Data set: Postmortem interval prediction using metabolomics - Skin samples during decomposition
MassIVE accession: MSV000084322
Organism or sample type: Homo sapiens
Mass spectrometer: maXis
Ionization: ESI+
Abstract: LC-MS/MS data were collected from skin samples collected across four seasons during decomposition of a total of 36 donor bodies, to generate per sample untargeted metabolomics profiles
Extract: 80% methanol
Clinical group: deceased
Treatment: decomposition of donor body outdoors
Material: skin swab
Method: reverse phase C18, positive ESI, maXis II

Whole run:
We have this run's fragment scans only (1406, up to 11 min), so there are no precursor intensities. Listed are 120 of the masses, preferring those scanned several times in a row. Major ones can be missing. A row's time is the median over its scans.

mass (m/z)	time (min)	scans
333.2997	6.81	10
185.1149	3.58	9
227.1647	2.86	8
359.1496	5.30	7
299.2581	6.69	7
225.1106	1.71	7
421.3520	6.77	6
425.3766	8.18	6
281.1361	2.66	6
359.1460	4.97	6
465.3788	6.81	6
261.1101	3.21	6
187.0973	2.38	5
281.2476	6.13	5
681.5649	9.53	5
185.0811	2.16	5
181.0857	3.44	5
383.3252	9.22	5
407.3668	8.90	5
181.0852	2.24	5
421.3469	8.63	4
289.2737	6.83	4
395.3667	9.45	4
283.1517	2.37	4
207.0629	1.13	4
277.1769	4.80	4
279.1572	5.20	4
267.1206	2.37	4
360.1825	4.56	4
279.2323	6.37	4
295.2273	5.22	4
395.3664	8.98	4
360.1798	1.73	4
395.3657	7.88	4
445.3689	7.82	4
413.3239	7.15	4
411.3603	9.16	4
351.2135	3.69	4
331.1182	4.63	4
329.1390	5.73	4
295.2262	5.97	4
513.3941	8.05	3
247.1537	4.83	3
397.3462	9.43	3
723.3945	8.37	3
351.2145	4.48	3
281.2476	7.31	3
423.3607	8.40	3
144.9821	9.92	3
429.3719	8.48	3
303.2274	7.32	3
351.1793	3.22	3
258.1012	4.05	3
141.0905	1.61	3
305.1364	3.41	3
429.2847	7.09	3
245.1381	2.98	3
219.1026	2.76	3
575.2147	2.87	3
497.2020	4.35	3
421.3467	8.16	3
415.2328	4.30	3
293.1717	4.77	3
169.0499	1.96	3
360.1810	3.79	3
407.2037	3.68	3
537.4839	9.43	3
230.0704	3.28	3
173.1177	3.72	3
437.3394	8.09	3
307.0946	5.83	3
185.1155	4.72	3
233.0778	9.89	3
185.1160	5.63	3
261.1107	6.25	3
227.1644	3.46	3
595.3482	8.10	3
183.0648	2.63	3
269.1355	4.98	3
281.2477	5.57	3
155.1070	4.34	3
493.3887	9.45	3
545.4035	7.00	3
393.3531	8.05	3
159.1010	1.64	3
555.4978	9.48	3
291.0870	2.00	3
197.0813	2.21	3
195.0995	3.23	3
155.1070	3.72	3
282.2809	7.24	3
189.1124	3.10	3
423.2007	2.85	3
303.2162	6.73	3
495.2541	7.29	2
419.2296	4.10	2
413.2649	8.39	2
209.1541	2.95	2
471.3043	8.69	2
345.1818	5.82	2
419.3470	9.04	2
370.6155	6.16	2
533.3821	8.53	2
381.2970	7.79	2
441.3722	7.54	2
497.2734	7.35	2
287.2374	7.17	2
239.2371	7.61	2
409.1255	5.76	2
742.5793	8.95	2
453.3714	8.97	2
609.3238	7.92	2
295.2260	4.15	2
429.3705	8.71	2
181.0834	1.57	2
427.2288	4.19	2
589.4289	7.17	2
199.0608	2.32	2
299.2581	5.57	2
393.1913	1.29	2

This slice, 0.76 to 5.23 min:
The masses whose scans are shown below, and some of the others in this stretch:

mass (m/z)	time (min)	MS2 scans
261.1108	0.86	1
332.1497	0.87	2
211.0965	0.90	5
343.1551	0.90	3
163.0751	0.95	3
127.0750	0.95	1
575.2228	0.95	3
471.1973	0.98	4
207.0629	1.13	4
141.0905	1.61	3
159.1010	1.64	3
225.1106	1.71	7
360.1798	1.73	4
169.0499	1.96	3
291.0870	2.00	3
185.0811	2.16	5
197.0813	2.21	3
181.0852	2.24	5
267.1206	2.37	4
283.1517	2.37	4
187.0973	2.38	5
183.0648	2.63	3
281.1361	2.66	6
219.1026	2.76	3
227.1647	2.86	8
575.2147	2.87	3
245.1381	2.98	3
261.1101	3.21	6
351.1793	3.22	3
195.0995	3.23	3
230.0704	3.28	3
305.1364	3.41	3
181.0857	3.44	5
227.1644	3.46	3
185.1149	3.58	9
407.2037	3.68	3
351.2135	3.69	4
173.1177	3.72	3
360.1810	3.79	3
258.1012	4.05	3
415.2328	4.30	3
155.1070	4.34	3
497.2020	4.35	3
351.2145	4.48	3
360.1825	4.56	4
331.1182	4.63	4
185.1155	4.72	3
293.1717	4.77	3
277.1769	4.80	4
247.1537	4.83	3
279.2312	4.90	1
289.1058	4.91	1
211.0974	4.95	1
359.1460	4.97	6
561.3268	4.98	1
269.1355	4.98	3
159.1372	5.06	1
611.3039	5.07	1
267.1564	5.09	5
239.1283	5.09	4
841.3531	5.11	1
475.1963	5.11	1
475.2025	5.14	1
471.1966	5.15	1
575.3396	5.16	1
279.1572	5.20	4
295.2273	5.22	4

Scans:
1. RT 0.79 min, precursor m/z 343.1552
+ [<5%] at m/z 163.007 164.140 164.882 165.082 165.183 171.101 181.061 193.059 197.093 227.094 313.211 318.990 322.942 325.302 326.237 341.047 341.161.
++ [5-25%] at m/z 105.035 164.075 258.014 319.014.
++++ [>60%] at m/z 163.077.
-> Composition C20H23O5+; not identified further. This scan alone may not settle the call. Some main peaks are unassigned, so the spectrum may be mixed.

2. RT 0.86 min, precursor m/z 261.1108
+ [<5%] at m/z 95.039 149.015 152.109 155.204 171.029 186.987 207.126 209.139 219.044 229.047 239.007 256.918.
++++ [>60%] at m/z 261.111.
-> Ion formula probably C15H17O4+. This scan alone may not settle the call.

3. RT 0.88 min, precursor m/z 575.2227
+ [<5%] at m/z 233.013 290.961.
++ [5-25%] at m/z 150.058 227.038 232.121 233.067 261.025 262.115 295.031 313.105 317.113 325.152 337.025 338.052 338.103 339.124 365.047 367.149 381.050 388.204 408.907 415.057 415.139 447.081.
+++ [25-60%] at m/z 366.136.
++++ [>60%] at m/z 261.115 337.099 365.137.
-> C31H36NaO9+; most likely C31H36O9 as [M+Na]+. No structure assigned.
Annotated peaks: 367.149 C20H24NaO5+; 325.152 C13H25O9+; 317.113 C19H18NaO3+; 261.115 C15H17O4+; 233.067 C9H13O7+; 227.038 C6H11O9+

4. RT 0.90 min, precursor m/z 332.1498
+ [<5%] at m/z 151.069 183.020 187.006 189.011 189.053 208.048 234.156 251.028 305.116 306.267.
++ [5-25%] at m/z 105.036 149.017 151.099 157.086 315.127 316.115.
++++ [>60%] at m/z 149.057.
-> Composition C18H22NO5+; not identified further. This scan alone may not settle the call. Some main peaks are unassigned, so the spectrum may be mixed.

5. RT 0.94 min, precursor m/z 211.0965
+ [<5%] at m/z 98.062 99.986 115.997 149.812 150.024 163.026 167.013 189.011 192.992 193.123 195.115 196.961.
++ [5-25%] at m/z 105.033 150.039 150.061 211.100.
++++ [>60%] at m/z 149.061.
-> Likely 2-(2-Hydroxyethoxy)ethyl benzoate, O=C(OCCOCCO)c1ccccc1 (C11H14O4, [M+H]+). Likely class: Benzene and substituted derivatives. This scan alone may not settle the call.
Possible structures for C11H14O4 [M+H]+ (probability): 2-(2-Hydroxyethoxy)ethyl benzoate, O=C(OCCOCCO)c1ccccc1 74%; none of these 26%
Annotated peaks: 149.061 C9H9O2+ (*CCOC(=O)c1ccccc1); 105.033 C7H5O+ benzoyl

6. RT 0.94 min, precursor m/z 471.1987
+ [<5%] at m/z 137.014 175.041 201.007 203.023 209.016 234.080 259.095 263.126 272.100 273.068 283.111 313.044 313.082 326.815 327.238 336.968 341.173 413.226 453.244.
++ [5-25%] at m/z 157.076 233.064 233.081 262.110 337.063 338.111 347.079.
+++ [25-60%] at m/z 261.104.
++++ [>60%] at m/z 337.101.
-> Ion formula probably C24H32NaO8+. This scan alone may not settle the call. Some main peaks are unassigned, so the spectrum may be mixed.

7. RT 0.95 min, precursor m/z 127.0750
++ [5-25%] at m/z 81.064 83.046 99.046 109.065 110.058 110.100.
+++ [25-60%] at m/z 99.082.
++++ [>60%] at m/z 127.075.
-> Composition C7H11O2+; not identified further. This scan alone may not settle the call.

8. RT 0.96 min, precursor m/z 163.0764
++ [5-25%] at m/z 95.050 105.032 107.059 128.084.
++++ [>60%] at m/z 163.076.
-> Composition C10H11O2+; not identified further. This scan alone may not settle the call.

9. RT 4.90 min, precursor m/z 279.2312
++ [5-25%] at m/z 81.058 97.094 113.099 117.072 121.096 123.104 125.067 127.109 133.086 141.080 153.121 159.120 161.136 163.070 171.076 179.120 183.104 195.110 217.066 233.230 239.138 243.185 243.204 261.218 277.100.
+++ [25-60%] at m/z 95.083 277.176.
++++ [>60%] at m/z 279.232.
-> Composition C18H31O2+; not identified further. This scan alone may not settle the call. Some main peaks are unassigned, so the spectrum may be mixed.

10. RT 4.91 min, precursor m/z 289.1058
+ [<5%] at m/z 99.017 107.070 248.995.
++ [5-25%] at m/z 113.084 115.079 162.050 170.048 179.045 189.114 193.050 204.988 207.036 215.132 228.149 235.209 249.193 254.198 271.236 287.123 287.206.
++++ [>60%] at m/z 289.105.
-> By mass alone: 107.070 C4H11O3+, 99.017 C3H3N2O2+.

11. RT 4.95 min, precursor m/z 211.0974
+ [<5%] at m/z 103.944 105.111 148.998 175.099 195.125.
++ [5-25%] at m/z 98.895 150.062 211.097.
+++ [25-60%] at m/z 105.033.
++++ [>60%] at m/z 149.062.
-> Composition C11H15O4+; not identified further. This scan alone may not settle the call. Some main peaks are unassigned, so the spectrum may be mixed.

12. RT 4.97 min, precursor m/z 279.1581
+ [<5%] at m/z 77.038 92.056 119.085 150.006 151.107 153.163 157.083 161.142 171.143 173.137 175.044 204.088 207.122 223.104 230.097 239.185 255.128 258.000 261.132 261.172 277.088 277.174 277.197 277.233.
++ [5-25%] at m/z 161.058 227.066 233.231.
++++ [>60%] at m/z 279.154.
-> By mass alone: 153.163 C11H21+.

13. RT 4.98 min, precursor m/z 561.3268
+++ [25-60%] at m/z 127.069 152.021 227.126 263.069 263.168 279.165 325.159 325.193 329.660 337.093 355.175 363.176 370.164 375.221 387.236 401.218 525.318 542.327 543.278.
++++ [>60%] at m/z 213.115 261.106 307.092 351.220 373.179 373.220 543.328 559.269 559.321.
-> Ion formula probably C28H49O11+. This scan alone may not settle the call. Some main peaks are unassigned, so the spectrum may be mixed.

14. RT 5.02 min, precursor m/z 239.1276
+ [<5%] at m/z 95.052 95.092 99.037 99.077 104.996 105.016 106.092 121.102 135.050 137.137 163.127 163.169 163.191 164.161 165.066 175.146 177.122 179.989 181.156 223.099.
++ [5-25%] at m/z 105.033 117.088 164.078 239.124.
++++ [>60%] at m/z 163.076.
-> C13H19O4+; most likely C13H18O4 as [M+H]+. No structure assigned. Likely class: Benzene and substituted derivatives. This scan alone may not settle the call.
Possible structures for C13H18O4 [M+H]+ (probability): 1-(2-hydroxypropoxy)propan-2-yl benzoate, CC(O)COCC(C)OC(=O)c1ccccc1 17%; 1-(1-hydroxypropan-2-yloxy)propan-2-yl benzoate, CC(CO)OCC(C)OC(=O)c1ccccc1 8%; 2-(2-hydroxypropoxy)propyl benzoate, CC(O)COC(C)COC(=O)c1ccccc1 8%; 3-(3-hydroxypropoxy)propyl benzoate, O=C(OCCCOCCCO)c1ccccc1 5%; 2-(1-hydroxypropan-2-yloxy)propyl benzoate, CC(CO)OC(C)COC(=O)c1ccccc1 4%; none of these 58%
Annotated peaks: 163.076 C10H11O2+; 105.033 C7H5O+

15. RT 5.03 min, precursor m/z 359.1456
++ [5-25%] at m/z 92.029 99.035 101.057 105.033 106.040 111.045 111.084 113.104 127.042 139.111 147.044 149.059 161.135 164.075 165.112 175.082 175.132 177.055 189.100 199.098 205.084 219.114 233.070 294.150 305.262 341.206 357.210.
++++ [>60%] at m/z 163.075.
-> C20H23O6+; most likely C20H22O6 as [M+H]+. No structure assigned. This scan alone may not settle the call.
Annotated peaks: 199.098 C10H15O4+; 177.055 C10H9O3+; 163.075 C10H11O2+; 149.059 C9H9O2+; 147.044 C9H7O2+; 139.111 C9H15O+; 111.045 C6H7O2+; 105.033 C7H5O+

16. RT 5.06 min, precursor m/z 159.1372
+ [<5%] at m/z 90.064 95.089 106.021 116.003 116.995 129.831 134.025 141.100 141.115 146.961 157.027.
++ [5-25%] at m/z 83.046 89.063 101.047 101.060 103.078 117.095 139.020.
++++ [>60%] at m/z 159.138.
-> Ion formula probably C9H19O2+.

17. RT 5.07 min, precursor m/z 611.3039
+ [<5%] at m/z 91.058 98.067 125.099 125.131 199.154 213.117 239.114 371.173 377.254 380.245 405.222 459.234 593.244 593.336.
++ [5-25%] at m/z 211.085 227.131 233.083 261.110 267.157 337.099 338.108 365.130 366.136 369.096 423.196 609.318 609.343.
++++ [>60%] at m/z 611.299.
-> Composition C29H48NaO12+; not identified further. Another ion of the same compound would help confirm this.

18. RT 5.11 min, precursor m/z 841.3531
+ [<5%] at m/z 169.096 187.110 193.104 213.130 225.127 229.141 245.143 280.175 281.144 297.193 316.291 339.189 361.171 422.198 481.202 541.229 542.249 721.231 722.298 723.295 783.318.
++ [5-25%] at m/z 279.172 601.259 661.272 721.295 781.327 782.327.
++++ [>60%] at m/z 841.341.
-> Ion formula probably C44H57O16+. The call may need more than this one scan.
Annotated peaks: 783.318 C41H51O15+; 723.295 C39H47O13+; 721.295 C43H45O10+; 601.259 C32H41O11+; 541.229 C26H37O12+; 361.171 C13H29O11+; 297.193 C13H29O7+; 279.172 C20H23O+; 225.127 C16H17O+; 187.110 C13H15O+

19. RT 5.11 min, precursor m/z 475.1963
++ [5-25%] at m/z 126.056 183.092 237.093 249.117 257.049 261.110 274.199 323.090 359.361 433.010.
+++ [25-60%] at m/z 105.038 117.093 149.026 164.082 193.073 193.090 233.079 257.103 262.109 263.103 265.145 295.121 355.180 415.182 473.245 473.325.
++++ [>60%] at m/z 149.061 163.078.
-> Ion formula probably C25H31O9+. Another ion of the same compound would help confirm this. Some main peaks are unassigned, so the spectrum may be mixed.

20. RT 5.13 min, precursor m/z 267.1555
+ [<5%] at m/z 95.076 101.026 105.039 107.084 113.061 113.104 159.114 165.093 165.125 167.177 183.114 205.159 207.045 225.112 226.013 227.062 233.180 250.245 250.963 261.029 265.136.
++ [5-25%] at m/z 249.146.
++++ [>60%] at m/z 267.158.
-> Ion formula probably C15H23O4+. This scan alone may not settle the call.

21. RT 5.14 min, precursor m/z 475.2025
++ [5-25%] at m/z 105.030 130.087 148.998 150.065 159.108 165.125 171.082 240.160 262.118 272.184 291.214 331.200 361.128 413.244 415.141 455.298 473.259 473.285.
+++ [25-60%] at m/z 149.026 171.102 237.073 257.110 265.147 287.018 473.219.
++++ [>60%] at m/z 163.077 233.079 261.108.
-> Not annotated.

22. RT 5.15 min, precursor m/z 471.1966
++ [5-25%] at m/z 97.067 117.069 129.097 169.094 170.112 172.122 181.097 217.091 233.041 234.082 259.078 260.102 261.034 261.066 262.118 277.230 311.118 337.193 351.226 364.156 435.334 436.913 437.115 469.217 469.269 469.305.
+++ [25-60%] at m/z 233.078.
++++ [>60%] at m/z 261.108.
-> C24H32NaO8+; most likely C24H32O8 as [M+Na]+. No structure assigned. This scan alone may not settle the call.
Annotated peaks: 261.108 C13H18NaO4+

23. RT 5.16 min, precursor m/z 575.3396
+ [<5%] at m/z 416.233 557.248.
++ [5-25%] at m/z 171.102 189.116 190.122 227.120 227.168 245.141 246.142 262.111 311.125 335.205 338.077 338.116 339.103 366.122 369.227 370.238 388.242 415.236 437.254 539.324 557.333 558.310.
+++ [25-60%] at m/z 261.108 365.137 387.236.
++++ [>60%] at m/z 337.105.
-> Ion formula probably C29H51O11+. This scan alone may not settle the call. Some main peaks are unassigned, so the spectrum may be mixed.

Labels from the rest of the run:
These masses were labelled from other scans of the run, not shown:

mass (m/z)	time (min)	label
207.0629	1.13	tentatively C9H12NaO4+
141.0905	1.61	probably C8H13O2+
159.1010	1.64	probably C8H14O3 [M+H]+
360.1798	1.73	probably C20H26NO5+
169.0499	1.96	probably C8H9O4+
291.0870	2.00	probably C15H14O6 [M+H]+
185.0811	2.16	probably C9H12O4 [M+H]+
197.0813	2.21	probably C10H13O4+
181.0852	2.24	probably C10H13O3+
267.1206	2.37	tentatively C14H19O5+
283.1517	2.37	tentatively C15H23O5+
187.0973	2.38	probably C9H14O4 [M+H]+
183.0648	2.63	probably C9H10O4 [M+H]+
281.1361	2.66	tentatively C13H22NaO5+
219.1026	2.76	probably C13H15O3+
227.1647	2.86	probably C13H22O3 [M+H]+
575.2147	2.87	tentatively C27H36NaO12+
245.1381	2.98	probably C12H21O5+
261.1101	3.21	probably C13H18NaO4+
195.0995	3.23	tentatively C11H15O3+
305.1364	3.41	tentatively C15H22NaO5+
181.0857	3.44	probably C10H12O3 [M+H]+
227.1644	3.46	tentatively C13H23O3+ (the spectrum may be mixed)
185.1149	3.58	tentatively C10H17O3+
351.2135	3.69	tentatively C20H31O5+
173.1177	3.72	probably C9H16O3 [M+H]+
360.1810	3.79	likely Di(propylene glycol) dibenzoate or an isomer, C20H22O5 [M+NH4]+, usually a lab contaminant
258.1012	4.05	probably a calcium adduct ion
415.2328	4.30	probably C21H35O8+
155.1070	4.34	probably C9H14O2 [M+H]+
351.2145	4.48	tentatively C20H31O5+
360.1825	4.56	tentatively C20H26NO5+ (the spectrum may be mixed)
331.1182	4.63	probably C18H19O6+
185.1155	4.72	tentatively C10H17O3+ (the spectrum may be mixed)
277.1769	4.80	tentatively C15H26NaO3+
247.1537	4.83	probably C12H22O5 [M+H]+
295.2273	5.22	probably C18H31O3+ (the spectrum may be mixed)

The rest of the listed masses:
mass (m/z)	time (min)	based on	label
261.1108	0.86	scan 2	tentatively C15H17O4+
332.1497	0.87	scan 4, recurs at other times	probably C18H22NO5+ (the spectrum may be mixed) (perhaps background, or a peak's tail)
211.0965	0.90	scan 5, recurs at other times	likely 2-(2-Hydroxyethoxy)ethyl benzoate, C11H14O4 [M+H]+, usually a lab contaminant (perhaps background, or a peak's tail)
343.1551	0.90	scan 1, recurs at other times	probably C20H23O5+ (the spectrum may be mixed) (perhaps background, or a peak's tail)
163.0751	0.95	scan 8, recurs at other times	probably C10H11O2+ (perhaps background, or a peak's tail)
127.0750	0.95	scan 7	probably C7H11O2+
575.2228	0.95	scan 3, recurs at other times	probably C31H36O9 [M+Na]+ (perhaps background, or a peak's tail)
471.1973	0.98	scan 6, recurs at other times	tentatively C24H32NaO8+ (the spectrum may be mixed) (perhaps background, or a peak's tail)
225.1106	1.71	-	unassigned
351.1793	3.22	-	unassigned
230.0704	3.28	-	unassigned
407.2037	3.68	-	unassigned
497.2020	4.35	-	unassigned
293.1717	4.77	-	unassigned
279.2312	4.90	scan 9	probably C18H31O2+ (the spectrum may be mixed)
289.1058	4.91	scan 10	unassigned
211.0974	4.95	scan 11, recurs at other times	probably C11H15O4+ (the spectrum may be mixed) (perhaps background, or a peak's tail)
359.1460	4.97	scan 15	probably C20H22O6 [M+H]+
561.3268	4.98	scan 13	tentatively C28H49O11+ (the spectrum may be mixed)
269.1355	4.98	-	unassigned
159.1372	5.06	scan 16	tentatively C9H19O2+
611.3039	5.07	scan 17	probably C29H48NaO12+
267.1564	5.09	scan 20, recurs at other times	tentatively C15H23O4+ (perhaps background, or a peak's tail)
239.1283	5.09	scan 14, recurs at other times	probably C13H18O4 [M+H]+ (perhaps background, or a peak's tail)
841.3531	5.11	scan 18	tentatively C44H57O16+
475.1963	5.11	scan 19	tentatively C25H31O9+ (the spectrum may be mixed)
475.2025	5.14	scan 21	unassigned
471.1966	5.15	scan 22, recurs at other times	probably C24H32O8 [M+Na]+ (perhaps background, or a peak's tail)
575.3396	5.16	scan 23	tentatively C29H51O11+ (the spectrum may be mixed)
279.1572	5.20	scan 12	unassigned